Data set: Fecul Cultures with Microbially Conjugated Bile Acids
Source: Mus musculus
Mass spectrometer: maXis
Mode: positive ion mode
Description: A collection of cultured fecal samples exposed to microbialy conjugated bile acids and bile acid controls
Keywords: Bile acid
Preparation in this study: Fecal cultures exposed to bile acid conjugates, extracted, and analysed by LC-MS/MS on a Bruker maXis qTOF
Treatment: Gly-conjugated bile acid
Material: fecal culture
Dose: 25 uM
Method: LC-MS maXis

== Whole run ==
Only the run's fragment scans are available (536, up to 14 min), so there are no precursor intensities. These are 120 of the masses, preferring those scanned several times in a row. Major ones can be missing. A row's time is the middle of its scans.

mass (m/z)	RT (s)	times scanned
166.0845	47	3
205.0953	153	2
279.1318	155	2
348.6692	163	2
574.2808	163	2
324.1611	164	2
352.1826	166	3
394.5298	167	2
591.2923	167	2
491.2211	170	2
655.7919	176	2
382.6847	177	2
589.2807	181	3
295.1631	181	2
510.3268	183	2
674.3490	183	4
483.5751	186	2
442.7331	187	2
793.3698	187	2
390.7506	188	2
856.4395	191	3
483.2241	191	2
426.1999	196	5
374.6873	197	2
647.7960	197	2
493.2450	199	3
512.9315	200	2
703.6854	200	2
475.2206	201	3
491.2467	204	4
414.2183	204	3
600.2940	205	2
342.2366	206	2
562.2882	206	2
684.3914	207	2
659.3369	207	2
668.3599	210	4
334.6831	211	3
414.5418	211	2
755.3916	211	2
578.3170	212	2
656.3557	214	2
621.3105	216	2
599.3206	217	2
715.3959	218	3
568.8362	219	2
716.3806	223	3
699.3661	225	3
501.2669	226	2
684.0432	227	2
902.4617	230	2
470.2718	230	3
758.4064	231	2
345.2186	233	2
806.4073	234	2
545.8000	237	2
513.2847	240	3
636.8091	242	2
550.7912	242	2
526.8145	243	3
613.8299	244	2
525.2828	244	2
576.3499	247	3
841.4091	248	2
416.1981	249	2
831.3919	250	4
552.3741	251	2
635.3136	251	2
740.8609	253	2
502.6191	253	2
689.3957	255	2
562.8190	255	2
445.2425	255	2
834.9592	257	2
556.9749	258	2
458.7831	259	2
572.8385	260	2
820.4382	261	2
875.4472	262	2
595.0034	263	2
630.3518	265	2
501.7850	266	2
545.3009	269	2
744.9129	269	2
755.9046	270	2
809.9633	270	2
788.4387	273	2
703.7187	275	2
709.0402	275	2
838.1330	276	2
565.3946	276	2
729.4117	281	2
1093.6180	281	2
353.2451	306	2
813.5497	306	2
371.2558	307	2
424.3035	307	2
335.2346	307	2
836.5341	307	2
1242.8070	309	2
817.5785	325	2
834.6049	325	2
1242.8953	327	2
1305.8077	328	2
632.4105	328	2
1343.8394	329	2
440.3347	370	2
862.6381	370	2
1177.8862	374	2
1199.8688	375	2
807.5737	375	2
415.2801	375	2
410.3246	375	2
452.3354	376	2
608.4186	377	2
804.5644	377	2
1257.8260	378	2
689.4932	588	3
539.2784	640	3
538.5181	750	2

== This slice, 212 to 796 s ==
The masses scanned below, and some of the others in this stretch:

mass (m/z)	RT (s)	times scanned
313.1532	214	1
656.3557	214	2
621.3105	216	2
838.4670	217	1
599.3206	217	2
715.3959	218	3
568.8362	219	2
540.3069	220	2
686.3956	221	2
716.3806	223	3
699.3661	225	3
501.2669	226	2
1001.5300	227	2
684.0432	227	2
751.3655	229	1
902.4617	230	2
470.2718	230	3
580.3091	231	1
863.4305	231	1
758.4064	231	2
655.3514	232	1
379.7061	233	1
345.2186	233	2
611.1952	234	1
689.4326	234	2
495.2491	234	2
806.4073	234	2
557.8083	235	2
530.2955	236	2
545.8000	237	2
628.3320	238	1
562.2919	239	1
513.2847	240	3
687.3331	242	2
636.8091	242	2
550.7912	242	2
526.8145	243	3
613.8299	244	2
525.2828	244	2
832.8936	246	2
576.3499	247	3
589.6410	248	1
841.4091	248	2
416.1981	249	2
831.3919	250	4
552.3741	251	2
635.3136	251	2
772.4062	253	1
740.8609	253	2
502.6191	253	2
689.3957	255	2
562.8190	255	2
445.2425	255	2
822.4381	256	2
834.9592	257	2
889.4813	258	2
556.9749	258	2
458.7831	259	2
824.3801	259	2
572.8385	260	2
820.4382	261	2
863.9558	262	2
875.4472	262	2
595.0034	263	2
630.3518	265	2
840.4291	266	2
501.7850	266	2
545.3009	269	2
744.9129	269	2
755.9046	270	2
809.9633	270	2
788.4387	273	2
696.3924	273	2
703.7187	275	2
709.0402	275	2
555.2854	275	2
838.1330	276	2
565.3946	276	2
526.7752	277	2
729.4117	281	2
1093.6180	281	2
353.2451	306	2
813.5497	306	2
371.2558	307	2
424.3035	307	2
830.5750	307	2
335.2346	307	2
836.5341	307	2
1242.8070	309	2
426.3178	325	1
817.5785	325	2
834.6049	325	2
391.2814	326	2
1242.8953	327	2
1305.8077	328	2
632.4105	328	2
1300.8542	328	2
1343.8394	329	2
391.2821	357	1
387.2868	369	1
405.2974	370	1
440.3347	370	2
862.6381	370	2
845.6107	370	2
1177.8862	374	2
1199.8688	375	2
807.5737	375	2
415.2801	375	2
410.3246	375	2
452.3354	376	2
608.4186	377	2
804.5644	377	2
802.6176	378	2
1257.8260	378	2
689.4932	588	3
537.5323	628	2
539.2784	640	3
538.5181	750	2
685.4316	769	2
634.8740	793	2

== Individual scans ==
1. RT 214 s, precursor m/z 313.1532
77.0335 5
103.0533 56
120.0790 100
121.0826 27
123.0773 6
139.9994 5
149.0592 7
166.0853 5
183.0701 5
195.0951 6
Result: [M+H]+ of C18H20N2O3; probably Phe-Phe, NC(Cc1ccccc1)C(=O)NC(Cc1ccccc1)C(=O)O or a near isomer. Confidence 0.88. Likely class: Carboxylic acids and derivatives.
Peak formulas, by exact mass: 166.0853 = C9H12NO2+ | 149.0592 = C9H9O2+ | 120.0790 = C8H10N+ | 103.0533 = C8H7+

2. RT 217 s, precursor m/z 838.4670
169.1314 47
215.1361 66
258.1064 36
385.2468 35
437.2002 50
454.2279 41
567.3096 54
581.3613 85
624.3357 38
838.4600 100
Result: [M+H]+ of C38H63N9O12; a weak lead is CC(C)CC(NC(=O)C(NC(=O)C1CCCN1C(=O)C(CCC(=O)O)NC(=O)C(N)CCC(N)=O)C(C)C)C(=O)NCC(=O)N1CCCC1C(=O)NC(C(=O)O)C(C)C or something close to it. Confidence 0.51.
Candidates for C38H63N9O12 [M+H]+, with the chance of each: CC(C)CC(NC(=O)C(NC(=O)C1CCCN1C(=O)C(CCC(=O)O)NC(=O)C(N)CCC(N)=O)C(C)C)C(=O)NCC(=O)N1CCCC1C(=O)NC(C(=O)O)C(C)C, p=0.30 | something else, p=0.70
Peak formulas, by exact mass: 838.4600 = C38H64N9O12+ (precursor) | 169.1314 = C9H17N2O+

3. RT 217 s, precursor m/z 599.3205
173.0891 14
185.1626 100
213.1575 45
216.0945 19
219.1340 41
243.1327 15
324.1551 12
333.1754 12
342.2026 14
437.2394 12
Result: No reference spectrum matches. Formula: undetermined.

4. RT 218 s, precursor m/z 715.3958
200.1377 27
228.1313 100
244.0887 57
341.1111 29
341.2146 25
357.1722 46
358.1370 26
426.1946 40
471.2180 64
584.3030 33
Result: C31H55N8O11+; most likely C31H54N8O11 as [M+H]+. No structure assigned. Confidence 0.94.
Peak formulas, by exact mass: 228.1313 = C10H18N3O3+ | 200.1377 = C9H18N3O2+

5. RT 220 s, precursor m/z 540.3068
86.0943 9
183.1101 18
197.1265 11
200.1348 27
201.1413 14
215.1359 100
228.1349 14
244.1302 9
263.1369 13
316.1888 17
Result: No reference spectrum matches. Formula: undetermined. Small ions: 86.0943 C5H12N+.

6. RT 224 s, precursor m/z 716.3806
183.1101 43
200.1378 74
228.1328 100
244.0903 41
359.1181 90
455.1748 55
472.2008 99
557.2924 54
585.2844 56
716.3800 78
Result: C31H54N7O12+; most likely C31H53N7O12 as [M+H]+. No structure assigned. Confidence 0.80.
Peak formulas, by exact mass: 716.3800 = C31H54N7O12+ (precursor) | 472.2008 = C19H30N5O9+ | 455.1748 = C19H27N4O9+ | 228.1328 = C10H18N3O3+ | 200.1378 = C9H18N3O2+ | 183.1101 = C9H15N2O2+

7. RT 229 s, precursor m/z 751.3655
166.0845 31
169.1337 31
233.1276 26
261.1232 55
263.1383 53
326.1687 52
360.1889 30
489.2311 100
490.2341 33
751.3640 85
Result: [M+H]+ of C38H50N6O10; probably CC(C)C(NC(=O)C1CCCN1C(=O)C(N)Cc1ccc(O)cc1)C(=O)NC(CCC(=O)O)C(=O)N1CCCC1C(=O)NC(Cc1ccccc1)C(=O)O or a near isomer. Confidence 0.72.
Peak formulas, by exact mass: 751.3640 = C38H51N6O10+ (precursor) | 326.1687 = C15H24N3O5+ | 233.1276 = C13H17N2O2+ | 166.0845 = C9H12NO2+

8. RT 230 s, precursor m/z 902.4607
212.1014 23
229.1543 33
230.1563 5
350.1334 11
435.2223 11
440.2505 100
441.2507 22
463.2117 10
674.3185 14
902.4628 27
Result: [M+H]+ of C42H63N9O13; a weak lead is CCC(C)C(NC(=O)C1CCCN1C(=O)C(CC(N)=O)NC(=O)C1CCCN1C(=O)C(NC(=O)C(CC(=O)O)NC(=O)C(CO)NC(=O)C(N)Cc1ccccc1)C(C)CC)C(=O)O or something close to it. Confidence 0.50.
Candidates for C42H63N9O13 [M+H]+, with the chance of each: CCC(C)C(NC(=O)C1CCCN1C(=O)C(CC(N)=O)NC(=O)C1CCCN1C(=O)C(NC(=O)C(CC(=O)O)NC(=O)C(CO)NC(=O)C(N)Cc1ccccc1)C(C)CC)C(=O)O, p=0.28 | something else, p=0.72
Peak formulas, by exact mass: 902.4628 = C42H64N9O13+ (precursor) | 212.1014 = C9H14N3O3+

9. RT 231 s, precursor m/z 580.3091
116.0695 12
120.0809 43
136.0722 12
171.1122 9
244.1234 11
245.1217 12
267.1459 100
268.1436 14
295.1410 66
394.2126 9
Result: Ion formula probably C31H42N5O6+. Confidence 0.56.
Candidates for C31H41N5O6 [M+H]+, with the chance of each: CC(NC(=O)C(NC(=O)C(Cc1ccccc1)NC(=O)C(N)Cc1ccccc1)C(C)C)C(=O)N1CCCC1C(=O)O, p=0.40 | something else, p=0.60
Peak formulas, by exact mass: 394.2126 = C28H28NO+ | 295.1410 = C18H19N2O2+ | 267.1459 = C17H19N2O+ | 245.1217 = C9H17N4O4+ | 244.1234 = C5H18N5O6+ | 171.1122 = C8H15N2O2+ | 120.0809 = C8H10N+ | 116.0695 = C5H10NO2+

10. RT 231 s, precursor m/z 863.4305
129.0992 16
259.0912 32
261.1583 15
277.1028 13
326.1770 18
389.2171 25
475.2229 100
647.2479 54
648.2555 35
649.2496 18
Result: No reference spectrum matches. Formula: undetermined.

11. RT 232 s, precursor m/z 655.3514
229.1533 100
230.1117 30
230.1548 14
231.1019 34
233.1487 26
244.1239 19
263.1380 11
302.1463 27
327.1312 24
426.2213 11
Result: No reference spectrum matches. Formula: undetermined.

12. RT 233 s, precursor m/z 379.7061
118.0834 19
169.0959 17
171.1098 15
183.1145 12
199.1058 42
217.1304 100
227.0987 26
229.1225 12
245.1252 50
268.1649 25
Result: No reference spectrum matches. Formula: undetermined.

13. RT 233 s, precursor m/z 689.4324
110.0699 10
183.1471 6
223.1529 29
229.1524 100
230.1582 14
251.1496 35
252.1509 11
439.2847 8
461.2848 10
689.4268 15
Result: [M+H]+ of C34H56N8O7; a weak lead is CC(C)CC(NC(=O)C1CCCN1C(=O)C(CC(C)C)NC(=O)C1CCCN1C(=O)C(CC(C)C)NC(=O)C(N)Cc1cnc[nH]1)C(=O)O or something close to it. Confidence 0.51.
Candidates for C34H56N8O7 [M+H]+, with the chance of each: CC(C)CC(NC(=O)C1CCCN1C(=O)C(CC(C)C)NC(=O)C1CCCN1C(=O)C(CC(C)C)NC(=O)C(N)Cc1cnc[nH]1)C(=O)O, p=0.31 | CC(C)CC(N)C(=O)NC(Cc1cnc[nH]1)C(=O)NC(CC(C)C)C(=O)N1CCCC1C(=O)NC(CC(C)C)C(=O)N1CCCC1C(=O)O, p=0.04 | something else, p=0.65
Peak formulas, by exact mass: 689.4268 = C34H57N8O7+ (precursor) | 229.1524 = C11H21N2O3+ | 183.1471 = C10H19N2O+ | 110.0699 = C5H8N3+

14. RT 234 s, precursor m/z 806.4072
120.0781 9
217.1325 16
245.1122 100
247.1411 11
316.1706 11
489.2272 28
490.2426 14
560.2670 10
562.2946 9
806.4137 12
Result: [M+H]+ of C41H55N7O10; a weak lead is CC(NC(=O)C(NC(=O)C(N)Cc1ccccc1)C(C)C)C(=O)N1CCCC1C(=O)NC(Cc1ccccc1)C(=O)N1CCCC1C(=O)NC(CCC(=O)O)C(=O)O or something close to it. Confidence 0.54. Likely class: Carboxylic acids and derivatives. A better scan would help confirm this.
Peak formulas, by exact mass: 247.1411 = C14H19N2O2+ | 217.1325 = C13H17N2O+ | 120.0781 = C8H10N+

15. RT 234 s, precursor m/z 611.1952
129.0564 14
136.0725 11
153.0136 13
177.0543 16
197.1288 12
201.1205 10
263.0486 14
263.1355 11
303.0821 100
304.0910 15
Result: [M+H]+ of C28H34O15; probably Hesperidin, COc1ccc(C2CC(=O)c3c(O)cc(OC4OC(COC5OC(C)C(O)C(O)C5O)C(O)C(O)C4O)cc3O2)cc1O or a near isomer. Confidence 0.76. Likely class: Flavonoids.
Candidates for C28H34O15 [M+H]+, with the chance of each: COc1ccc(C2CC(=O)c3c(O)cc(OC4OC(C)C(O)C(O)C4OC4OC(CO)C(O)C(O)C4O)cc3O2)cc1O, p=0.04 | Hesperidin, COc1ccc(C2CC(=O)c3c(O)cc(OC4OC(COC5OC(C)C(O)C(O)C5O)C(O)C(O)C4O)cc3O2)cc1O, p=0.04 | Neohesperidin, COc1ccc(C2CC(=O)c3c(O)cc(OC4OC(CO)C(O)C(O)C4OC4OC(C)C(O)C(O)C4O)cc3O2)cc1O, p=0.03 | something else, p=0.89
Peak formulas, by exact mass: 303.0821 = C16H15O6+ | 197.1288 = C15H17+ | 177.0543 = C10H9O3+

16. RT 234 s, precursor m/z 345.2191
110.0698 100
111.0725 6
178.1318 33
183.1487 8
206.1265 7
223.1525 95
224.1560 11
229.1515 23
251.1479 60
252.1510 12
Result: Reads as magnesium adduct ion (MgC13H34N2O5Na+). Confidence 0.51.

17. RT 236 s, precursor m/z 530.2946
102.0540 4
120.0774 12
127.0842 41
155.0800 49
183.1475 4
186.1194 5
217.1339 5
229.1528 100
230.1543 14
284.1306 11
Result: C27H40N5O6+; most likely C27H39N5O6 as [M+H]+. No structure assigned. Confidence 0.96. Likely class: Polypeptides.
Candidates for C27H39N5O6 [M+H]+, with the chance of each: CCC(C)C(NC(=O)C1CCCN1C(=O)C(Cc1ccccc1)NC(=O)C1CCCN1C(=O)CN)C(=O)O, p=0.49 | CC(C)CC(NC(=O)C1CCCN1C(=O)C(Cc1ccccc1)NC(=O)C1CCCN1C(=O)CN)C(=O)O, p=0.21 | something else, p=0.30
Peak formulas, by exact mass: 284.1306 = C11H18N5O4+ | 229.1528 = C11H21N2O3+ | 183.1475 = C10H19N2O+ | 155.0800 = C7H11N2O2+

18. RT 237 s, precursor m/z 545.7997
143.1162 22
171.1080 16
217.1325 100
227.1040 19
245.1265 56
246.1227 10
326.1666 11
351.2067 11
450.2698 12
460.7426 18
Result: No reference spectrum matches. Formula: undetermined.

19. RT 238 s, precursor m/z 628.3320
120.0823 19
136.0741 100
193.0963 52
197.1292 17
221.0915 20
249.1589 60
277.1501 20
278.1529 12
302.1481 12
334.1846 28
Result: [M+H]+ of C32H45N5O8; a weak lead is CC(C)CC(NC(=O)C(Cc1ccc(O)cc1)NC(=O)CNC(=O)C(CC(C)C)NC(=O)C(N)Cc1ccc(O)cc1)C(=O)O or something close to it. Confidence 0.50.
Candidates for C32H45N5O8 [M+H]+, with the chance of each: CC(C)CC(NC(=O)C(Cc1ccc(O)cc1)NC(=O)CNC(=O)C(CC(C)C)NC(=O)C(N)Cc1ccc(O)cc1)C(=O)O, p=0.34 | CC(C)CC(NC(=O)C(CC(C)C)NC(=O)C(Cc1ccc(O)cc1)NC(=O)CNC(=O)C(N)Cc1ccc(O)cc1)C(=O)O (in silico), p=0.04 | CCC(C)C(NC(=O)CNC(=O)C(Cc1ccc(O)cc1)NC(=O)C(CC(C)C)NC(=O)C(N)Cc1ccc(O)cc1)C(=O)O (in silico), p=0.03 | something else, p=0.59
Peak formulas, by exact mass: 278.1529 = C19H20NO+ | 249.1589 = C14H21N2O2+ | 221.0915 = C11H13N2O3+ | 197.1292 = C15H17+ | 193.0963 = C10H13N2O2+ | 136.0741 = C8H10NO+

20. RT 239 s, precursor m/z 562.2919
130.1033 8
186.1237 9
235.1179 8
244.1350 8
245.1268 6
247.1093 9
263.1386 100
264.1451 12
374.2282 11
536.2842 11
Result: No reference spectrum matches. Candidate ion formulas, none certain: C30H45NO7P+, score 0.14.

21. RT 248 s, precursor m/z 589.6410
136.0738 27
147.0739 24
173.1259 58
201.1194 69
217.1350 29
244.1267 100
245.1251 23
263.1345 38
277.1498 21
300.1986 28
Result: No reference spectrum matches. Formula: undetermined. Small ions: 147.0739 C5H11N2O3+.

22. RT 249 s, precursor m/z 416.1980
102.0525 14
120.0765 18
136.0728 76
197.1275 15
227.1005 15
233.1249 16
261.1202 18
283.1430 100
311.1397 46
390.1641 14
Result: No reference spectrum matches. Formula: undetermined. Small ions: 102.0525 C4H8NO2+.

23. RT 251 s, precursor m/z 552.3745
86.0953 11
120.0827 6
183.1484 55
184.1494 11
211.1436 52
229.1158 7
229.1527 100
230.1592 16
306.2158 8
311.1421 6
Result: C28H50N5O6+; most likely C28H49N5O6 as [M+H]+. No structure assigned. Confidence 0.77.
Candidates for C28H49N5O6 [M+H]+, with the chance of each: CC(C)CC(N)C(=O)N1CCCC1C(=O)NC(CC(C)C)C(=O)N1CCCC1C(=O)NC(CC(C)C)C(=O)O, p=0.15 | CCC(C)C(N)C(=O)N1CCCC1C(=O)NC(C(=O)N1CCCC1C(=O)NC(C(=O)O)C(C)CC)C(C)CC (in silico), p=0.03 | something else, p=0.82
Peak formulas, by exact mass: 306.2158 = C17H28N3O2+ | 230.1592 = C9H20N5O2+ | 229.1527 = C11H21N2O3+ | 229.1158 = C10H17N2O4+ | 211.1436 = C11H19N2O2+ | 183.1484 = C10H19N2O+ | 86.0953 = C5H12N+

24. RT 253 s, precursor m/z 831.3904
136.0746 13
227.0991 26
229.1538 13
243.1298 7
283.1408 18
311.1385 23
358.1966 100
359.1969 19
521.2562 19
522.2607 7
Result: [M+H]+ of C43H54N6O11; a weak lead is CC(C)CC(NC(=O)C(CCC(=O)O)NC(=O)C1CCCN1C(=O)C(Cc1ccc(O)cc1)NC(=O)C(Cc1ccccc1)NC(=O)C(N)Cc1ccc(O)cc1)C(=O)O or something close to it. Confidence 0.52.
Candidates for C43H54N6O11 [M+H]+, with the chance of each: CC(C)CC(NC(=O)C(CCC(=O)O)NC(=O)C1CCCN1C(=O)C(Cc1ccc(O)cc1)NC(=O)C(Cc1ccccc1)NC(=O)C(N)Cc1ccc(O)cc1)C(=O)O, p=0.38 | something else, p=0.62
Peak formulas, by exact mass: 283.1408 = C17H19N2O2+ | 229.1538 = C11H21N2O3+ | 136.0746 = C8H10NO+

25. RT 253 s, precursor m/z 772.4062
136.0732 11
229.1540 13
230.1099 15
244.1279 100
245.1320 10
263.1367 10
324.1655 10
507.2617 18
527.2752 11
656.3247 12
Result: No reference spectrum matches. Formula: undetermined.

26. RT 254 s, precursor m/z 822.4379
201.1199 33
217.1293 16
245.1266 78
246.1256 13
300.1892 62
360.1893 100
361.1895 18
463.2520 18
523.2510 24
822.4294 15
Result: C42H60N7O10+; most likely C42H59N7O10 as [M+H]+. No structure assigned. Confidence 0.88. Likely class: Carboxylic acids and derivatives.
Candidates for C42H59N7O10 [M+H]+, with the chance of each: CC(C)CC(NC(=O)C(N)CO)C(=O)NC(C(=O)NC(Cc1ccc(O)cc1)C(=O)N1CCCC1C(=O)NC(Cc1ccccc1)C(=O)N1CCCC1C(=O)O)C(C)C (in silico), p=0.11 | CCC(C)C(NC(=O)C(N)CO)C(=O)NC(C(=O)NC(Cc1ccc(O)cc1)C(=O)N1CCCC1C(=O)NC(Cc1ccccc1)C(=O)N1CCCC1C(=O)O)C(C)C (in silico), p=0.04 | something else, p=0.85
Peak formulas, by exact mass: 822.4294 = C42H60N7O10+ (precursor) | 246.1256 = C18H16N+ | 245.1266 = C14H17N2O2+

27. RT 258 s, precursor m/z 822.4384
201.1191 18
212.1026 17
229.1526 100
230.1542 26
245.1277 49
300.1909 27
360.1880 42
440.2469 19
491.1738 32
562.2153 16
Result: C42H60N7O10+; most likely C42H59N7O10 as [M+H]+. No structure assigned. A better scan would help confirm this. Confidence 0.78.
Candidates for C42H59N7O10 [M+H]+, with the chance of each: CC(C)CC(NC(=O)C(N)CO)C(=O)NC(C(=O)NC(Cc1ccc(O)cc1)C(=O)N1CCCC1C(=O)NC(Cc1ccccc1)C(=O)N1CCCC1C(=O)O)C(C)C (in silico), p=0.08 | CCC(C)C(NC(=O)C(N)CO)C(=O)NC(C(=O)NC(Cc1ccc(O)cc1)C(=O)N1CCCC1C(=O)NC(Cc1ccccc1)C(=O)N1CCCC1C(=O)O)C(C)C (in silico), p=0.03 | something else, p=0.89
Peak formulas, by exact mass: 245.1277 = C14H17N2O2+ | 229.1526 = C11H21N2O3+

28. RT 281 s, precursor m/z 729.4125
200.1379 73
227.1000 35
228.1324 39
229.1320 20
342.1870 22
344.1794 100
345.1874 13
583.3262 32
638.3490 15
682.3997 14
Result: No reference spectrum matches. Formula: undetermined. Losses from the precursor: C3H9NO2 to 638.3490.

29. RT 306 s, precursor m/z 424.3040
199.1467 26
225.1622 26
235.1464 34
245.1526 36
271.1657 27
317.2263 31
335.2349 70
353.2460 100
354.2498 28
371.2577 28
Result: Tentatively 7-Ketodeoxycholic acid, CC(CCC(=O)O)C1CCC2C3C(=O)CC4CC(O)CCC4(C)C3CC(O)C12C (C24H38O5, [M+NH4]+). Confidence 0.64. Likely class: Steroids and steroid derivatives.
Candidates for C24H38O5 [M+NH4]+, with the chance of each: 7-Ketodeoxycholic acid, CC(CCC(=O)O)C1CCC2C3C(=O)CC4CC(O)CCC4(C)C3CC(O)C12C, p=0.64 | something else, p=0.36
Peak formulas, by exact mass: 371.2577 = C24H35O3+ loss of 2 H2O + NH3 | 353.2460 = C24H33O2+ | 335.2349 = C24H31O+ | 317.2263 = C17H33O5+ | 225.1622 = C17H21+ | 199.1467 = C15H19+

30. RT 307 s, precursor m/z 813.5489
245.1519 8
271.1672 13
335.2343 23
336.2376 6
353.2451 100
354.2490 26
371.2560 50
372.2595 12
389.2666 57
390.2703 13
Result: Comes out with scan 29, and the two masses fit one molecule, C24H38O5, as [M+NH4]+ there and [2M+H]+ here. The ion is then C48H77O10+.
Peak formulas, by exact mass: 389.2666 = C24H37O4+ | 371.2560 = C24H35O3+ | 353.2451 = C24H33O2+ | 335.2343 = C24H31O+ | 271.1672 = C18H23O2+ | 245.1519 = C16H21O2+

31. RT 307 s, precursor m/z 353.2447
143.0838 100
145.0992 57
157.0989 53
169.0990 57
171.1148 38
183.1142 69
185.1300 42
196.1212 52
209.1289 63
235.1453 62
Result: Ion formula C24H33O2+; adduct and structure open. Confidence 1.00. Likely class: Steroids and steroid derivatives.
Peak formulas, by exact mass: 235.1453 = C18H19+ | 209.1289 = C16H17+ | 185.1300 = C14H17+ | 183.1142 = C14H15+ | 171.1148 = C13H15+ | 169.0990 = C13H13+ | 157.0989 = C12H13+ | 145.0992 = C11H13+ | 143.0838 = C11H11+

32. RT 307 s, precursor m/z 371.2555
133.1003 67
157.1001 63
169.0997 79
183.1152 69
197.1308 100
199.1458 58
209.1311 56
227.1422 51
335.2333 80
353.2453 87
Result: Comes out with scan 29, and the two masses fit one molecule, C24H38O5, as [M+NH4]+ there and [M+H-2H2O]+ here. So this ion is probably C24H35O3+.
Peak formulas, by exact mass: 353.2453 = C24H33O2+ loss of H2O | 335.2333 = C24H31O+ loss of 2 H2O | 227.1422 = C16H19O+ | 209.1311 = C16H17+ | 199.1458 = C15H19+ | 197.1308 = C15H17+ | 183.1152 = C14H15+ | 169.0997 = C13H13+ | 157.1001 = C12H13+ | 133.1003 = C10H13+

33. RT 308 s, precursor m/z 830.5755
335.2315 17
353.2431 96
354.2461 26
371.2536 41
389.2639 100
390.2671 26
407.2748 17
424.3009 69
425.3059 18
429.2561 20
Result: Elutes with scan 29, and together they fit one molecule, C24H38O5, as [M+NH4]+ there and [2M+NH4]+ here. From this scan alone: Likely 3-alpha-7-beta-12-keto, CC(CCC(=O)O)C1CCC2C3C(O)CC4CC(O)CCC4(C)C3CC(=O)C12C (C24H38O5, [2M+NH4]+). Confidence 0.70. Likely class: Steroids and steroid derivatives. This ion alone may not settle the call.
Peak formulas, by exact mass: 424.3009 = C24H42NO5+ | 407.2748 = C24H39O5+ | 389.2639 = C24H37O4+ | 371.2536 = C24H35O3+ | 353.2431 = C24H33O2+ | 335.2315 = C24H31O+

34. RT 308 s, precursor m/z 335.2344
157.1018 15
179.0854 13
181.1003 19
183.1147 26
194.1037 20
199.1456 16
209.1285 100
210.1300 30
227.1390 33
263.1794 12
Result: Ion formula C24H31O+; adduct and structure open. Confidence 0.90.
Peak formulas, by exact mass: 263.1794 = C20H23+ loss of C4H8O | 227.1390 = C16H19O+ | 209.1285 = C16H17+ | 199.1456 = C15H19+ | 183.1147 = C14H15+ | 181.1003 = C14H13+ | 179.0854 = C14H11+

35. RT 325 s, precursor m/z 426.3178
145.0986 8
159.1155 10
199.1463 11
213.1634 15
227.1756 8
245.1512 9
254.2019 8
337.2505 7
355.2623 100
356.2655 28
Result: [M+NH4]+ of C24H40O5. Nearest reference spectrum cholic acid, CC(CCC(=O)O)C1CCC2C3C(O)CC4CC(O)CCC4(C)C3CC(O)C12C; the fit is partial, so an isomer is as likely. (Lipids and lipid-like molecules / Steroids and steroid derivatives).
Peak formulas, by exact mass: 355.2623 = C24H35O2+ | 337.2505 = C24H33O+ | 227.1756 = C17H23+ | 213.1634 = C16H21+ | 199.1463 = C15H19+ | 159.1155 = C12H15+ | 145.0986 = C11H13+

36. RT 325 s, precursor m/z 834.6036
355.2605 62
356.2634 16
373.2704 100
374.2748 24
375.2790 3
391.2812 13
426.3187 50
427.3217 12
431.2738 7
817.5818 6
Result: Comes out with scan 35, and together they fit one molecule, C24H40O5, as [M+NH4]+ there and [2M+NH4]+ here. The ion is then C48H84NO10+.
Peak formulas, by exact mass: 817.5818 = C48H81O10+ loss of NH3 | 431.2738 = C26H39O5+ | 426.3187 = C24H44NO5+ | 391.2812 = C24H39O4+ | 373.2704 = C24H37O3+ | 355.2605 = C24H35O2+

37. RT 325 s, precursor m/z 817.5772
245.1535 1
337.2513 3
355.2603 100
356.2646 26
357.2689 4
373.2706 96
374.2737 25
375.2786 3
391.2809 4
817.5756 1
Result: Comes out with scan 35, and together they fit one molecule, C24H40O5, as [M+NH4]+ there and [2M+H]+ here. So this ion is probably C48H81O10+.
Peak formulas, by exact mass: 817.5756 = C48H81O10+ (precursor) | 373.2706 = C24H37O3+ | 355.2603 = C24H35O2+

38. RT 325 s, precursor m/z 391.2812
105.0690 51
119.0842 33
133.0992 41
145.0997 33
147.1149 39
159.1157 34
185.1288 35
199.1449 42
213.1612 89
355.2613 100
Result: Comes out with scan 35, and the two masses fit one molecule, C24H40O5, as [M+NH4]+ there and [M+H-H2O]+ here. [M+H-H2O]+ of cholic acid (C24H40O5); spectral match. CC(CCC(=O)O)C1CCC2C3C(O)CC4CC(O)CCC4(C)C3CC(O)C12C. Compound class: Lipids and lipid-like molecules > Steroids and steroid derivatives.
Peak formulas, by exact mass: 355.2613 = C24H35O2+ loss of 2 H2O | 213.1612 = C16H21+ | 199.1449 = C15H19+ | 159.1157 = C12H15+ | 147.1149 = C11H15+ | 145.0997 = C11H13+ | 133.0992 = C10H13+ | 119.0842 = C9H11+ | 105.0690 = C8H9+

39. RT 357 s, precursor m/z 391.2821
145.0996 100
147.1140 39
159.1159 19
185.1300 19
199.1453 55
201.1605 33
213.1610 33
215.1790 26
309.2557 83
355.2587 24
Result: Formula C24H38O4, ion [M+H]+. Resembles 12-Ketolithocholic acid (CC(CCC(=O)O)C1CCC2C3CCC4CC(O)CCC4(C)C3CC(=O)C12C) but not peak for peak; possibly an isomer.
Peak formulas, by exact mass: 355.2587 = C24H35O2+ loss of 2 H2O | 309.2557 = C23H33+ | 215.1790 = C16H23+ | 213.1610 = C16H21+ | 201.1605 = C15H21+ | 199.1453 = C15H19+ | 185.1300 = C14H17+ | 159.1159 = C12H15+ | 147.1140 = C11H15+ | 145.0996 = C11H13+

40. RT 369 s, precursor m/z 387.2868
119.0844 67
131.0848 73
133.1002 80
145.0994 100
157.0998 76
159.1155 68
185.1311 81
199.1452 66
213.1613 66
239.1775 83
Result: Ion formula C25H39O3+; adduct and structure open. Confidence 1.00. Likely class: Steroids and steroid derivatives. Possibly formed in the source.
Peak formulas, by exact mass: 239.1775 = C18H23+ | 213.1613 = C16H21+ | 199.1452 = C15H19+ | 185.1311 = C14H17+ | 159.1155 = C12H15+ | 157.0998 = C12H13+ | 145.0994 = C11H13+ | 133.1002 = C10H13+ | 131.0848 = C10H11+ | 119.0844 = C9H11+

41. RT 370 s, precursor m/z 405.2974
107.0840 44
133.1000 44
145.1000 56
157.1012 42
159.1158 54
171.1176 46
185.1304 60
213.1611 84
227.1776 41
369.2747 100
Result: Ion formula C25H41O4+; adduct and structure open. Confidence 1.00. Likely class: Steroids and steroid derivatives.
Peak formulas, by exact mass: 369.2747 = C25H37O2+ loss of 2 H2O | 227.1776 = C17H23+ | 213.1611 = C16H21+ | 185.1304 = C14H17+ | 159.1158 = C12H15+ | 157.1012 = C12H13+ | 145.1000 = C11H13+ | 133.1000 = C10H13+ | 107.0840 = C8H11+

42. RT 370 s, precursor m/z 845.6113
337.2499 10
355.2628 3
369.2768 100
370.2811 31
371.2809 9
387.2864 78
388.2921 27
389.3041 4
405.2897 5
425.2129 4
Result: Ion formula C50H85O10+; adduct and structure open. Confidence 0.99. Likely class: Steroids and steroid derivatives.
Peak formulas, by exact mass: 387.2864 = C25H39O3+ | 369.2768 = C25H37O2+ | 337.2499 = C24H33O+

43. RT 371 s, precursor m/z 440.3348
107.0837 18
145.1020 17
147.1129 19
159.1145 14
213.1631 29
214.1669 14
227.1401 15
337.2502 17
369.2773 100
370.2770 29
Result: [M+NH4]+ of C25H42O5; probably Cholic Acid, Methyl Ester, COC(=O)CCC(C)C1CCC2C3C(O)CC4CC(O)CCC4(C)C3CC(O)C12C or a near isomer. Confidence 0.82. Likely class: Steroids and steroid derivatives.
Candidates for C25H42O5 [M+NH4]+, with the chance of each: Cholic Acid, Methyl Ester, COC(=O)CCC(C)C1CCC2C3C(O)CC4CC(O)CCC4(C)C3CC(O)C12C, p=0.08 | COC(=O)CCC(C)C1CC(O)C2C3C(O)CC4CC(O)CCC4(C)C3CCC12C, p=0.06 | something else, p=0.86
Peak formulas, by exact mass: 369.2773 = C25H37O2+ | 337.2502 = C24H33O+ | 227.1401 = C16H19O+ | 213.1631 = C16H21+ | 159.1145 = C12H15+ | 107.0837 = C8H11+

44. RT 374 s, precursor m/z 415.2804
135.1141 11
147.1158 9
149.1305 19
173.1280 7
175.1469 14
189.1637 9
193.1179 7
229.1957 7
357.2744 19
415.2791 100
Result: Ion formula probably C24H40NaO4+. Confidence 0.84. Likely class: Steroids and steroid derivatives.
Candidates for C24H40O4 [M+Na]+, with the chance of each: Hyodeoxycholic acid, CC(CCC(=O)O)C1CCC2C3CC(O)C4CC(O)CCC4(C)C3CCC12C, p=0.11 | Deoxycholic acid, CC(CCC(=O)O)C1CCC2C3CCC4CC(O)CCC4(C)C3CC(O)C12C, p=0.04 | something else, p=0.85
Peak formulas, by exact mass: 415.2791 = C24H40NaO4+ (precursor) | 193.1179 = C10H18NaO2+ | 189.1637 = C14H21+ | 175.1469 = C13H19+ | 149.1305 = C11H17+ | 147.1158 = C11H15+

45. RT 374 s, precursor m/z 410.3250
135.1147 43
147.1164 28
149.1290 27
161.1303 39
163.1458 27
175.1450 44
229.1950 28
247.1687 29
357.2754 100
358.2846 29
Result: Tentative: Deoxycholic acid (C24H40O4, [M+NH4]+), CC(CCC(=O)O)C1CCC2C3CCC4CC(O)CCC4(C)C3CC(O)C12C, or a close isomer. The isomer ChenoDeoxyCholic acid (CC(CCC(=O)O)C1CCC2C3C(O)CC4CC(O)CCC4(C)C3CCC12C) fits about as well.
Peak formulas, by exact mass: 357.2754 = C24H37O2+ loss of 2 H2O + NH3 | 175.1450 = C13H19+ | 163.1458 = C12H19+ | 161.1303 = C12H17+ | 147.1164 = C11H15+ | 135.1147 = C10H15+

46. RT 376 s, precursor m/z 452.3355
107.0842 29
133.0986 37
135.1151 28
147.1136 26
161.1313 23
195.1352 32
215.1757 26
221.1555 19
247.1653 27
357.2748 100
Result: C26H46NO5+; most likely C26H42O5 as [M+NH4]+. No structure assigned. A better scan would help confirm this. Confidence 0.90.
Candidates for C26H42O5 [M+NH4]+, with the chance of each: CC(=O)OC1CCC2(C)C(CCC3C2CC(O)C2(C)C(C(C)CCC(=O)O)CCC32)C1, p=0.13 | CC(=O)OC1CCC2(C)C(C1)CC(O)C1C2CCC2(C)C(C(C)CCC(=O)O)CCC12, p=0.09 | CC(=O)OC1CC2C(CCC3CC(O)CCC32C)C2CCC(C(C)CCC(=O)O)C12C, p=0.08 | CC(=O)OC1CC2CC(O)CCC2(C)C2CCC3(C)C(C(C)CCC(=O)O)CCC3C12, p=0.03 | something else, p=0.67
Peak formulas, by exact mass: 357.2748 = C24H37O2+ | 247.1653 = C16H23O2+ | 215.1757 = C16H23+ | 195.1352 = C12H19O2+ | 161.1313 = C12H17+ | 135.1151 = C10H15+ | 133.0986 = C10H13+ | 107.0842 = C8H11+

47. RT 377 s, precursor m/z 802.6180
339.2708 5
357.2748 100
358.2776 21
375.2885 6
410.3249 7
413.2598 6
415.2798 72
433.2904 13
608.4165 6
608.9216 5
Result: Elutes with scan 45, and the two masses fit one molecule, C24H40O4, as [M+NH4]+ there and [2M+NH4]+ here. The ion is then C48H84NO8+.
Peak formulas, by exact mass: 433.2904 = C26H41O5+ | 415.2798 = C26H39O4+ | 410.3249 = C24H44NO4+ | 357.2748 = C24H37O2+

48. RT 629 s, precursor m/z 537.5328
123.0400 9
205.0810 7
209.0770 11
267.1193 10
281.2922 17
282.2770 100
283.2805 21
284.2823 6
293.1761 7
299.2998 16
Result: C34H69N2O2+; most likely C34H68N2O2 as [M+H]+. No structure assigned. A better scan would help confirm this. Confidence 0.71.
Candidates for C34H68N2O2 [M+H]+, with the chance of each: N-[2-(hexadecanoylamino)ethyl]hexadecanamide, CCCCCCCCCCCCCCCC(=O)NCCNC(=O)CCCCCCCCCCCCCCC, p=0.25 | 2-hexyl-N-[2-(2-hexyldecanoylamino)ethyl]decanamide, CCCCCCCCC(CCCCCC)C(=O)NCCNC(=O)C(CCCCCC)CCCCCCCC, p=0.03 | something else, p=0.72
Peak formulas, by exact mass: 282.2770 = C18H36NO+ | 281.2922 = C18H37N2+

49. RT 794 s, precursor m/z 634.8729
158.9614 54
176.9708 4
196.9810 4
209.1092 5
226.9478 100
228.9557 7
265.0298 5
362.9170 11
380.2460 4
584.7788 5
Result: Reads as salt cluster ion. Confidence 0.80.

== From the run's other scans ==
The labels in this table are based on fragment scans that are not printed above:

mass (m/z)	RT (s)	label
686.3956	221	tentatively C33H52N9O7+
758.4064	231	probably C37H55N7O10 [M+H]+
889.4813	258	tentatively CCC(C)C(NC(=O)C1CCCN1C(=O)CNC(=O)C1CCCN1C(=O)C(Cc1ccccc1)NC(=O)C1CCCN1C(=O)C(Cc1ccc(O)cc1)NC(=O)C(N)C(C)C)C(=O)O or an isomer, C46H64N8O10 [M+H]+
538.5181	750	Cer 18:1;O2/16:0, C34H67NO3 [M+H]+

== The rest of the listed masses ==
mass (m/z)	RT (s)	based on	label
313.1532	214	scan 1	likely Phe-Phe or an isomer, C18H20N2O3 [M+H]+
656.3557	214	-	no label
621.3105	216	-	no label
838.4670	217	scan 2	tentatively CC(C)CC(NC(=O)C(NC(=O)C1CCCN1C(=O)C(CCC(=O)O)NC(=O)C(N)CCC(N)=O)C(C)C)C(=O)NCC(=O)N1CCCC1C(=O)NC(C(=O)O)C(C)C or an isomer, C38H63N9O12 [M+H]+
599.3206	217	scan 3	no label
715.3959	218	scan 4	probably C31H54N8O11 [M+H]+
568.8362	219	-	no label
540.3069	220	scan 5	no label
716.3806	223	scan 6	probably C31H53N7O12 [M+H]+
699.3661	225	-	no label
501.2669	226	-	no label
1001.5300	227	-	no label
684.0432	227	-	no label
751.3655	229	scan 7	likely CC(C)C(NC(=O)C1CCCN1C(=O)C(N)Cc1ccc(O)cc1)C(=O)NC(CCC(=O)O)C(=O)N1CCCC1C(=O)NC(Cc1ccccc1)C(=O)O or an isomer, C38H50N6O10 [M+H]+
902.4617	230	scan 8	tentatively CCC(C)C(NC(=O)C1CCCN1C(=O)C(CC(N)=O)NC(=O)C1CCCN1C(=O)C(NC(=O)C(CC(=O)O)NC(=O)C(CO)NC(=O)C(N)Cc1ccccc1)C(C)CC)C(=O)O or an isomer, C42H63N9O13 [M+H]+
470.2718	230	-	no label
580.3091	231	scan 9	tentatively C31H42N5O6+
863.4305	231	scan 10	no label
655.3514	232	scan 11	no label
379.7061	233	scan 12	no label
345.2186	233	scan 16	probably a magnesium adduct ion
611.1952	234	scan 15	likely Hesperidin or an isomer, C28H34O15 [M+H]+
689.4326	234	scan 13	tentatively CC(C)CC(NC(=O)C1CCCN1C(=O)C(CC(C)C)NC(=O)C1CCCN1C(=O)C(CC(C)C)NC(=O)C(N)Cc1cnc[nH]1)C(=O)O or an isomer, C34H56N8O7 [M+H]+
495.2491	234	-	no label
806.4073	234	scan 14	tentatively CC(NC(=O)C(NC(=O)C(N)Cc1ccccc1)C(C)C)C(=O)N1CCCC1C(=O)NC(Cc1ccccc1)C(=O)N1CCCC1C(=O)NC(CCC(=O)O)C(=O)O or an isomer, C41H55N7O10 [M+H]+
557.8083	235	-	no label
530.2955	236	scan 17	probably C27H39N5O6 [M+H]+
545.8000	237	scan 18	no label
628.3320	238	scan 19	tentatively CC(C)CC(NC(=O)C(Cc1ccc(O)cc1)NC(=O)CNC(=O)C(CC(C)C)NC(=O)C(N)Cc1ccc(O)cc1)C(=O)O or an isomer, C32H45N5O8 [M+H]+
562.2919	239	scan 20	no label
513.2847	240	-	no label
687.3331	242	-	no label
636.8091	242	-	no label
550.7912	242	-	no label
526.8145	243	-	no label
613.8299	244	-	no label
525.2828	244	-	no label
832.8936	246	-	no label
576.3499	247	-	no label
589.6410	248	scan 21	no label
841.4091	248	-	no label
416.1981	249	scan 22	no label
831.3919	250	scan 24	tentatively CC(C)CC(NC(=O)C(CCC(=O)O)NC(=O)C1CCCN1C(=O)C(Cc1ccc(O)cc1)NC(=O)C(Cc1ccccc1)NC(=O)C(N)Cc1ccc(O)cc1)C(=O)O or an isomer, C43H54N6O11 [M+H]+
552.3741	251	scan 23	probably C28H49N5O6 [M+H]+
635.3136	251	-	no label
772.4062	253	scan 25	no label
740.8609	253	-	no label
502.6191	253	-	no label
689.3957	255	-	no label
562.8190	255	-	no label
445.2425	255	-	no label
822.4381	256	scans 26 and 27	probably C42H59N7O10 [M+H]+
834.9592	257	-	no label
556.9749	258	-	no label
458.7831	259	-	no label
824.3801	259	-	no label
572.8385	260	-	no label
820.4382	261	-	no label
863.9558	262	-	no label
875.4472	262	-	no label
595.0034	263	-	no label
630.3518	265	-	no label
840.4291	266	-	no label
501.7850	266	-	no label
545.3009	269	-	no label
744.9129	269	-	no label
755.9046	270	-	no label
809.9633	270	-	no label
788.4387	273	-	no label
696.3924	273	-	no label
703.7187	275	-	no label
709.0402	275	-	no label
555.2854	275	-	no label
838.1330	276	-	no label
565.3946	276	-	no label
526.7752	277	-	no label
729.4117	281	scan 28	no label
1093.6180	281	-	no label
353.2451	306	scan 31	C24H33O2+
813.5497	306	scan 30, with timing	probably [2M+H]+ of the molecule that gives 830.5750 (likely 3-alpha-7-beta-12-keto)
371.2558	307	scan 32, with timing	probably [M+H-2H2O]+ of the molecule that gives 830.5750 (likely 3-alpha-7-beta-12-keto)
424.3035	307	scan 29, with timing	tentatively 7-Ketodeoxycholic acid, C24H38O5 [M+NH4]+, though it may just be [M+NH4]+ of the molecule that gives 830.5750 (likely 3-alpha-7-beta-12-keto)
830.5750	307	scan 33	likely 3-alpha-7-beta-12-keto, C24H38O5 [2M+NH4]+
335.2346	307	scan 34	C24H31O+
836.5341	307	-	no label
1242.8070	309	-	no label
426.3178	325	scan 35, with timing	probably [M+NH4]+ of the molecule that gives 391.2814 (putatively cholic acid)
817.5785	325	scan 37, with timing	probably [2M+H]+ of the molecule that gives 391.2814 (putatively cholic acid)
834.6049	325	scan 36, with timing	probably [2M+NH4]+ of the molecule that gives 391.2814 (putatively cholic acid)
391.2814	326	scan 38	putatively cholic acid, C24H40O5 [M+H-H2O]+
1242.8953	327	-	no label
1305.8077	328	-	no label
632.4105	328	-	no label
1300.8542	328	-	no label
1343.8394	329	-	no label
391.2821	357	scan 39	tentatively 12-Ketolithocholic acid or an isomer, C24H38O4 [M+H]+
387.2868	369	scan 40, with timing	probably [M+H-2H2O]+ of the molecule that gives 440.3347 (likely Cholic Acid, Methyl Ester or an isomer)
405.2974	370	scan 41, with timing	probably [M+H-H2O]+ of the molecule that gives 440.3347 (likely Cholic Acid, Methyl Ester or an isomer)
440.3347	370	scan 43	likely Cholic Acid, Methyl Ester or an isomer, C25H42O5 [M+NH4]+
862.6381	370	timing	probably [2M+NH4]+ of the molecule that gives 440.3347 (likely Cholic Acid, Methyl Ester or an isomer)
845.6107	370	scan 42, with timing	probably [2M+H]+ of the molecule that gives 440.3347 (likely Cholic Acid, Methyl Ester or an isomer)
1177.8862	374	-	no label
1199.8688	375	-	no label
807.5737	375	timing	probably [2M+Na]+ of the molecule that gives 410.3246 (tentatively Deoxycholic acid or an isomer)
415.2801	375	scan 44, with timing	probably [M+Na]+ of the molecule that gives 410.3246 (tentatively Deoxycholic acid or an isomer)
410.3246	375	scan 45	tentatively Deoxycholic acid or an isomer, C24H40O4 [M+NH4]+
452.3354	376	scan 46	probably C26H42O5 [M+NH4]+
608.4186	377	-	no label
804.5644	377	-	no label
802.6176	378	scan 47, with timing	probably [2M+NH4]+ of the molecule that gives 410.3246 (tentatively Deoxycholic acid or an isomer)
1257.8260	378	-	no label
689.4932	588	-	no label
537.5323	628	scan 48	probably C34H68N2O2 [M+H]+
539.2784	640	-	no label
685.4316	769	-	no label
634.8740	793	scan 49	probably a salt cluster ion

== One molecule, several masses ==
- At 307 s, 3 masses probably come from one molecule, likely 3-alpha-7-beta-12-keto (C24H38O5): 830.5750 [2M+NH4]+, 371.2558 [M+H-2H2O]+ and 813.5497 [2M+H]+.
- At 326 s, 4 masses probably come from one molecule, putatively cholic acid (C24H40O5): 391.2814 [M+H-H2O]+, 426.3178 [M+NH4]+, 817.5785 [2M+H]+ and 834.6049 [2M+NH4]+.
- At 370 s, 5 masses probably come from one molecule, likely Cholic Acid, Methyl Ester or an isomer (C25H42O5): 440.3347 [M+NH4]+, 405.2974 [M+H-H2O]+, 387.2868 [M+H-2H2O]+, 845.6107 [2M+H]+ and 862.6381 [2M+NH4]+.
- At 375 s, 4 masses probably come from one molecule, tentatively Deoxycholic acid or an isomer (C24H40O4): 410.3246 [M+NH4]+, 415.2801 [M+Na]+, 807.5737 [2M+Na]+ and 802.6176 [2M+NH4]+.